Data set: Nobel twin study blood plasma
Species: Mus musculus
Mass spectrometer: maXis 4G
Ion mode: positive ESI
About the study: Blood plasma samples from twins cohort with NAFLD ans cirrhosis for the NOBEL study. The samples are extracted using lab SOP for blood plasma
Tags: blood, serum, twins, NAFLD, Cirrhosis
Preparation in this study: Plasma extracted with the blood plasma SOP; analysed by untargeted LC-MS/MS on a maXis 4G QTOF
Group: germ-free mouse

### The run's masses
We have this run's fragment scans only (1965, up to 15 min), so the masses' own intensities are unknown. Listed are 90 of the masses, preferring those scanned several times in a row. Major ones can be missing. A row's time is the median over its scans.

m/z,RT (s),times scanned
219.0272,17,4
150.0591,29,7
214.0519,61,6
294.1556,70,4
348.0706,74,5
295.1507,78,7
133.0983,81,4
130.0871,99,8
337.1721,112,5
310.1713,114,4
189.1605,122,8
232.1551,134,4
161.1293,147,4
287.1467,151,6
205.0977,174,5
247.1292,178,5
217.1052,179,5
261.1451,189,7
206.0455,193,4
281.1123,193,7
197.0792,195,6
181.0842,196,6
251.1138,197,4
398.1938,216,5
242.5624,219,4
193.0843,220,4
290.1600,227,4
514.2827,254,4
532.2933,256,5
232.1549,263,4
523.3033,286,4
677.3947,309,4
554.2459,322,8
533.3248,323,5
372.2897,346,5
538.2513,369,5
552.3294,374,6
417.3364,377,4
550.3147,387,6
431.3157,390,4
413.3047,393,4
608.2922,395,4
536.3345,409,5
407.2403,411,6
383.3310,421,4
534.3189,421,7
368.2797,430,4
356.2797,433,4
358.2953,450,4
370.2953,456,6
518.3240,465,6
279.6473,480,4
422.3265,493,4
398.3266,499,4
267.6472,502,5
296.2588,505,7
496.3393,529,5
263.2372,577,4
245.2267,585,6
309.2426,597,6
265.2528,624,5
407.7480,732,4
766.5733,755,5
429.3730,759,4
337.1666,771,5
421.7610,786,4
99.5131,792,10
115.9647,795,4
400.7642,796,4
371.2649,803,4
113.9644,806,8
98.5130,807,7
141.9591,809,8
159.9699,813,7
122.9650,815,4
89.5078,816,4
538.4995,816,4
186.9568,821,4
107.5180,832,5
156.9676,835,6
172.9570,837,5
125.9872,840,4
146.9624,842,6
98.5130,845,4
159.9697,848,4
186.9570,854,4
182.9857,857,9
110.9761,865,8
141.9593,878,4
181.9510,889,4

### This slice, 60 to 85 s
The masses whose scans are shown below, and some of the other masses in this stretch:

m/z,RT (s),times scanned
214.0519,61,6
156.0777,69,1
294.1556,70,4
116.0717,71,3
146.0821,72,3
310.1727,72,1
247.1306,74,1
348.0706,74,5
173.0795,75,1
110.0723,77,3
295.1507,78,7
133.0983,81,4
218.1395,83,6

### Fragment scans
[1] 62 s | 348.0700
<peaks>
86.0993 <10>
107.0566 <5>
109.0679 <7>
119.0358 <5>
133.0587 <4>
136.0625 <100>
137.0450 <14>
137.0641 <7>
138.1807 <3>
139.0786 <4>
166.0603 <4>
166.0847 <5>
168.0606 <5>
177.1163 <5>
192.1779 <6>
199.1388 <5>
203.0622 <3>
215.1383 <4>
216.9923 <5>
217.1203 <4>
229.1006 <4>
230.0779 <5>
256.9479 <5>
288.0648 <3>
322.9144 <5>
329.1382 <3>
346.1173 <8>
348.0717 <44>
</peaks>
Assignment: Ion C10H15N5O7P+, likely [M+H]+ of C10H14N5O7P; structure open. (p = 0.90).
Assigned peaks: 119.0358: C5H3N4+ | 136.0625: C5H6N5+ | 348.0717: C10H15N5O7P+ precursor
Possible structures for C10H14N5O7P [M+H]+ (probability): 2'-Adenylic acid, Nc1ncnc2c1ncn2C1OC(CO)C(O)C1OP(=O)(O)O, p=0.10 | 3'-AMP, Nc1ncnc2c1ncn2C1OC(CO)C(OP(=O)(O)O)C1O, p=0.04 | adenosine 5'-monophosphate, Nc1ncnc2c1ncn2C1OC(COP(=O)(O)O)C(O)C1O, p=0.03 | something else, p=0.83

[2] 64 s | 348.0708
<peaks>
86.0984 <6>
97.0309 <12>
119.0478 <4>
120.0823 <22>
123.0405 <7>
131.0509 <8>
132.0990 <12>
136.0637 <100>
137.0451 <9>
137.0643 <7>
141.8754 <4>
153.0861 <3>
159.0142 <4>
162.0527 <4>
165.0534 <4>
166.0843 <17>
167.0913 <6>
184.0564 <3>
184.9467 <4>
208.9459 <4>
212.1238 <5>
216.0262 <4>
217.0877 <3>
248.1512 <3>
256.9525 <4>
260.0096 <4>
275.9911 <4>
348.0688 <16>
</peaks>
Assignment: Tentatively adenosine 5'-monophosphate, Nc1ncnc2c1ncn2C1OC(COP(=O)(O)O)C(O)C1O or a related isomer (C10H14N5O7P, [M+H]+). (p = 0.68).
Assigned peaks: 120.0823: C8H10N+ | 123.0405: C2H7N2O4+ | 162.0527: C4H8N3O4+ | 348.0688: C10H15N5O7P+ precursor
Possible structures for C10H14N5O7P [M+H]+ (probability): adenosine 5'-monophosphate, Nc1ncnc2c1ncn2C1OC(COP(=O)(O)O)C(O)C1O, p=0.26 | 2'-Adenylic acid, Nc1ncnc2c1ncn2C1OC(CO)C(O)C1OP(=O)(O)O, p=0.15 | 3'-AMP, Nc1ncnc2c1ncn2C1OC(CO)C(OP(=O)(O)O)C1O, p=0.06 | Alpha-adenosine monophosphate, Nc1ncnc2ncn(C3OC(COP(=O)(O)O)C(O)C3O)c12, p=0.05 | N=c1ncn(C2OC(COP(=O)(O)O)C(O)C2O)c2nc[nH]c12, p=0.04 | something else, p=0.44

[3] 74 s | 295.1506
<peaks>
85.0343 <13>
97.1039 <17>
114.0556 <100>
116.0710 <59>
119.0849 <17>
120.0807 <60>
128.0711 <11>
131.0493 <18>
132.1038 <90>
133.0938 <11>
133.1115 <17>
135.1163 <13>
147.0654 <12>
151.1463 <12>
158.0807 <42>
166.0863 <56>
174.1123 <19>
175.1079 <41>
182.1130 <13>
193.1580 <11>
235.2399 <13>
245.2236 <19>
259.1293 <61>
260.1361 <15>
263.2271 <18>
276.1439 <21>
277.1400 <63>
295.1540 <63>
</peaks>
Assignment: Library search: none. No confident formula. Fragments with one fitting formula: 116.0710 C5H10NO2+, 114.0556 C5H8NO2+.

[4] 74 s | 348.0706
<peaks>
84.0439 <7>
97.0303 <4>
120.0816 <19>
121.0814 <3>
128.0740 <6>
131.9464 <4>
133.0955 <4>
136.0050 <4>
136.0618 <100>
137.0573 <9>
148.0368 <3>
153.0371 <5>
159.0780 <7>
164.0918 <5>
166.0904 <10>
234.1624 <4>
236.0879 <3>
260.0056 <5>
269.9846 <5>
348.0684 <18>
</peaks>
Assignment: Tentatively adenosine 5'-monophosphate, Nc1ncnc2c1ncn2C1OC(COP(=O)(O)O)C(O)C1O or a related isomer (C10H14N5O7P, [M+H]+). (p = 0.56).
Assigned peaks: 84.0439: C4H6NO+ | 120.0816: C8H10N+ | 137.0573: C3H9N2O4+ | 159.0780: C6H11N2O3+ | 348.0684: C10H15N5O7P+ precursor
Possible structures for C10H14N5O7P [M+H]+ (probability): adenosine 5'-monophosphate, Nc1ncnc2c1ncn2C1OC(COP(=O)(O)O)C(O)C1O, p=0.26 | 2'-Adenylic acid, Nc1ncnc2c1ncn2C1OC(CO)C(O)C1OP(=O)(O)O, p=0.06 | 3'-AMP, Nc1ncnc2c1ncn2C1OC(CO)C(OP(=O)(O)O)C1O, p=0.04 | Alpha-adenosine monophosphate, Nc1ncnc2ncn(C3OC(COP(=O)(O)O)C(O)C3O)c12, p=0.04 | something else, p=0.60

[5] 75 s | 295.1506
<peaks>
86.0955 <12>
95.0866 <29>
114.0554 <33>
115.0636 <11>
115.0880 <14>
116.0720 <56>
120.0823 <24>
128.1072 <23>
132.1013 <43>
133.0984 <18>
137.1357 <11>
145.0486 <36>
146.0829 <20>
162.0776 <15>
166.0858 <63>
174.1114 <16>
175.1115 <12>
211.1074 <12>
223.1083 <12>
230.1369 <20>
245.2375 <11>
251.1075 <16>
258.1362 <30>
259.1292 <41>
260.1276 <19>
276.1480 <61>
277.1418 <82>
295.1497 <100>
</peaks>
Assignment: Best ion formula, uncertain: C11H23N2O7+. The call may need more than this one scan.

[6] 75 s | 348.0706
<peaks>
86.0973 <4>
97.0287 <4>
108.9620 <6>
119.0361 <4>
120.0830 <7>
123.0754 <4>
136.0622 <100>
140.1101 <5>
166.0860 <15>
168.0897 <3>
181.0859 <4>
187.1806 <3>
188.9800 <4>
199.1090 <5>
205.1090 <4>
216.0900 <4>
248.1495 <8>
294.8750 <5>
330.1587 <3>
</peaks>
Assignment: Tentatively adenosine 5'-monophosphate, Nc1ncnc2c1ncn2C1OC(COP(=O)(O)O)C(O)C1O or a related isomer (C10H14N5O7P, [M+H]+). (p = 0.55).
Assigned peaks: 86.0973: C5H12N+ | 119.0361: C5H3N4+ | 136.0622: C5H6N5+ | 199.1090: C9H15N2O3+
Possible structures for C10H14N5O7P [M+H]+ (probability): adenosine 5'-monophosphate, Nc1ncnc2c1ncn2C1OC(COP(=O)(O)O)C(O)C1O, p=0.13 | 2'-Adenylic acid, Nc1ncnc2c1ncn2C1OC(CO)C(O)C1OP(=O)(O)O, p=0.12 | 3'-AMP, Nc1ncnc2c1ncn2C1OC(CO)C(OP(=O)(O)O)C1O, p=0.04 | N=c1ncn(C2OC(COP(=O)(O)O)C(O)C2O)c2nc[nH]c12, p=0.04 | something else, p=0.67

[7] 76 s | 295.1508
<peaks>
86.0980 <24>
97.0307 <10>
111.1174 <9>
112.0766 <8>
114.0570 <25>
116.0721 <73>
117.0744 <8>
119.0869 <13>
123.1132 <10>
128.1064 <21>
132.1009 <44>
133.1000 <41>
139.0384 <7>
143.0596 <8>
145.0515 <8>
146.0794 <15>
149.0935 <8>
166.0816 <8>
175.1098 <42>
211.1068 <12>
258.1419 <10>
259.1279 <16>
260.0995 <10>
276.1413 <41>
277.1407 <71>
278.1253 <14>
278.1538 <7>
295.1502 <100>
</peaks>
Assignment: Best ion formula, uncertain: C11H23N2O7+. The call may need more than this one scan.

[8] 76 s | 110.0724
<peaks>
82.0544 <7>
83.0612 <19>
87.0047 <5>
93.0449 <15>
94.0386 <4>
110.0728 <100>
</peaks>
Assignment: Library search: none. No confident formula. Mass differences fit HCN to 83.0612. Fragments with one fitting formula: 93.0449 C5H5N2+, 83.0612 C4H7N2+.

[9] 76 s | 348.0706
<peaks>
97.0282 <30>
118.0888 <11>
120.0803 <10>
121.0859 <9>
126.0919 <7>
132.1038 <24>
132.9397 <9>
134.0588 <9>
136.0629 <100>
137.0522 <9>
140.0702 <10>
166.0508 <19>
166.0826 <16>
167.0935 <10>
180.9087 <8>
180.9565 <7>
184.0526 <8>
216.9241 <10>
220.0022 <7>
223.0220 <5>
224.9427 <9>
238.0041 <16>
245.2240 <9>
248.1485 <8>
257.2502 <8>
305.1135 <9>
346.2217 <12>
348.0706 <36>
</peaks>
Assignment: [M+H]+ of C10H14N5O7P; probably adenosine 5'-monophosphate, Nc1ncnc2c1ncn2C1OC(COP(=O)(O)O)C(O)C1O or a near isomer. (p = 0.88).
Assigned peaks: 97.0282: C5H5O2+ | 136.0629: C5H6N5+ | 166.0508: C8H8NO3+ | 166.0826: C4H12N3O4+ | 167.0935: C7H11N4O+ | 348.0706: C10H15N5O7P+ precursor
Possible structures for C10H14N5O7P [M+H]+ (probability): adenosine 5'-monophosphate, Nc1ncnc2c1ncn2C1OC(COP(=O)(O)O)C(O)C1O, p=0.36 | 2'-Adenylic acid, Nc1ncnc2c1ncn2C1OC(CO)C(O)C1OP(=O)(O)O, p=0.06 | Alpha-adenosine monophosphate, Nc1ncnc2ncn(C3OC(COP(=O)(O)O)C(O)C3O)c12, p=0.05 | 3'-AMP, Nc1ncnc2c1ncn2C1OC(CO)C(OP(=O)(O)O)C1O, p=0.05 | something else, p=0.48

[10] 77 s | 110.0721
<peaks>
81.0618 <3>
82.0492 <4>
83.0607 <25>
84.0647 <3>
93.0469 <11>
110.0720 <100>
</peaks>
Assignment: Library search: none. No confident formula. Mass differences fit NH3 to 93.0469, HCN to 83.0607. Fragments with one fitting formula: 83.0607 C4H7N2+.

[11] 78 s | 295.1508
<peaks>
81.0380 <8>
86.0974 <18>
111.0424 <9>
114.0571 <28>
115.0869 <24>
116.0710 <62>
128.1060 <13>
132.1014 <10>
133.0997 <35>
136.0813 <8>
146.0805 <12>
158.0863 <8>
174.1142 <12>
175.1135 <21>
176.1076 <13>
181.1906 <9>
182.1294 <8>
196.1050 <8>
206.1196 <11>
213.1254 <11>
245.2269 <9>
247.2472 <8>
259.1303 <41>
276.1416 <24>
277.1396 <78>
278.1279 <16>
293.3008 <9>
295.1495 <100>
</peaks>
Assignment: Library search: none. Formula candidates: C11H23N2O7+ 0.41. Mass differences fit 2 H2O to 259.1303, C6H10O5 to 133.0997, C6H12O6 to 115.0869. Fragments with one fitting formula: 174.1142 C8H16NO3+, 116.0710 C5H10NO2+, 115.0869 C5H11N2O+, 86.0974 C5H12N+. Often a marker: 86.0974 (leucine or isoleucine immonium); isomers are possible.

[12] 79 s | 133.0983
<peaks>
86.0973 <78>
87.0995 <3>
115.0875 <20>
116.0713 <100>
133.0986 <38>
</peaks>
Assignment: Ion C5H13N2O2+, likely [M+H]+ of C5H12N2O2; structure open. (p = 0.81).
Assigned peaks: 115.0875: C5H11N2O+ (H2O lost) | 116.0713: C5H10NO2+ (NH3 lost) | 133.0986: C5H13N2O2+ precursor

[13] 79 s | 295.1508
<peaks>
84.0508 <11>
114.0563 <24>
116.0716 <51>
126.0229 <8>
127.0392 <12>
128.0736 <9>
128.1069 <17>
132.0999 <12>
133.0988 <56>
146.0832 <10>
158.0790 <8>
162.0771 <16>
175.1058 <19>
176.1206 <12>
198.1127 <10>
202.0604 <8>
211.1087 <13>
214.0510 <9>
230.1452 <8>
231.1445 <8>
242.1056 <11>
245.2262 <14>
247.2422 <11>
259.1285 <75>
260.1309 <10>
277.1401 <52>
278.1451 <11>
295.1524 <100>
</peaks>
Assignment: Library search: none. No confident formula. Mass differences fit C6H10O5 to 133.0988. Fragments with one fitting formula: 116.0716 C5H10NO2+, 114.0563 C5H8NO2+.

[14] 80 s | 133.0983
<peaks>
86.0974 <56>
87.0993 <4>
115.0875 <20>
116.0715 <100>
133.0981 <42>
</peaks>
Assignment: Ion C5H13N2O2+, likely [M+H]+ of C5H12N2O2; structure open. (p = 0.81).
Assigned peaks: 115.0875: C5H11N2O+ (H2O lost) | 116.0715: C5H10NO2+ (NH3 lost) | 133.0981: C5H13N2O2+ precursor

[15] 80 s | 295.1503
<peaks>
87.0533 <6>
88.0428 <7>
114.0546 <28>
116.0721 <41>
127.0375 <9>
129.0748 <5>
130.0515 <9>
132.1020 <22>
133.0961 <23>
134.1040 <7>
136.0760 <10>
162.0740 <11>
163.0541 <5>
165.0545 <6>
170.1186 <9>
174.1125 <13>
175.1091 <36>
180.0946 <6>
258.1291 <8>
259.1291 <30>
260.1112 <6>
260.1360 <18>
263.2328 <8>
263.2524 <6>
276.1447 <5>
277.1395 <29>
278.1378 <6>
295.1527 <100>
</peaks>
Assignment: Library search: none. Formula candidates: C11H23N2O7+ 0.64. Top candidate: [M+H]+ of C11H22N2O7. Assuming C11H23N2O7+: peaks explained: 277.1395 C11H21N2O6+, 259.1291 C11H19N2O5+, 175.1091 C7H15N2O3+, 174.1125 C8H16NO3+, 170.1186 C9H16NO2+, 136.0760 C8H10NO+, 132.1020 C6H14NO2+, 130.0515 C5H8NO3+, 116.0721 C5H10NO2+, 114.0546 C5H8NO2+.

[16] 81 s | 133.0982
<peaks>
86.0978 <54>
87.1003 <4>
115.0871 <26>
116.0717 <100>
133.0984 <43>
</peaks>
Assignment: Ion C5H13N2O2+, likely [M+H]+ of C5H12N2O2; structure open. (p = 0.81).
Assigned peaks: 115.0871: C5H11N2O+ (H2O lost) | 116.0717: C5H10NO2+ (NH3 lost) | 133.0984: C5H13N2O2+ precursor

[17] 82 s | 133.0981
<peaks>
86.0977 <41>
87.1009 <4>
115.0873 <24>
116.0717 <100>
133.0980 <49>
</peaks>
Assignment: Ion C5H13N2O2+, likely [M+H]+ of C5H12N2O2; structure open. (p = 0.81).
Assigned peaks: 115.0873: C5H11N2O+ (H2O lost) | 116.0717: C5H10NO2+ (NH3 lost) | 133.0980: C5H13N2O2+ precursor

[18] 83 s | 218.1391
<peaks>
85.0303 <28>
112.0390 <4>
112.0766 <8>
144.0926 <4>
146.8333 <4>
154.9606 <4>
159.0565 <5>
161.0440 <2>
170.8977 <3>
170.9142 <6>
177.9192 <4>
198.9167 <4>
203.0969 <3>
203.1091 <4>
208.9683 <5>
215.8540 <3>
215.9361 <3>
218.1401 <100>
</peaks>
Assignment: Composition C10H20NO4+; not identified further. This scan alone may not settle the call.

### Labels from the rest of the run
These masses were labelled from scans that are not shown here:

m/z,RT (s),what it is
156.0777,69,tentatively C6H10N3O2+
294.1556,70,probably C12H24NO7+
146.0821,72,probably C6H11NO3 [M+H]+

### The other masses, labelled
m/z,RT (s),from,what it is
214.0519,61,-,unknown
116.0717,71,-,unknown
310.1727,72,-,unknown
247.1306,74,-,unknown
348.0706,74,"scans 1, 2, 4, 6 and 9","likely adenosine 5'-monophosphate or an isomer, C10H14N5O7P [M+H]+"
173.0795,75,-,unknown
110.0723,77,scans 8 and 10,unknown
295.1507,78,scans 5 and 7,tentatively C11H23N2O7+
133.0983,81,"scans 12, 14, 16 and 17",probably C5H12N2O2 [M+H]+
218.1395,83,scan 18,probably C10H20NO4+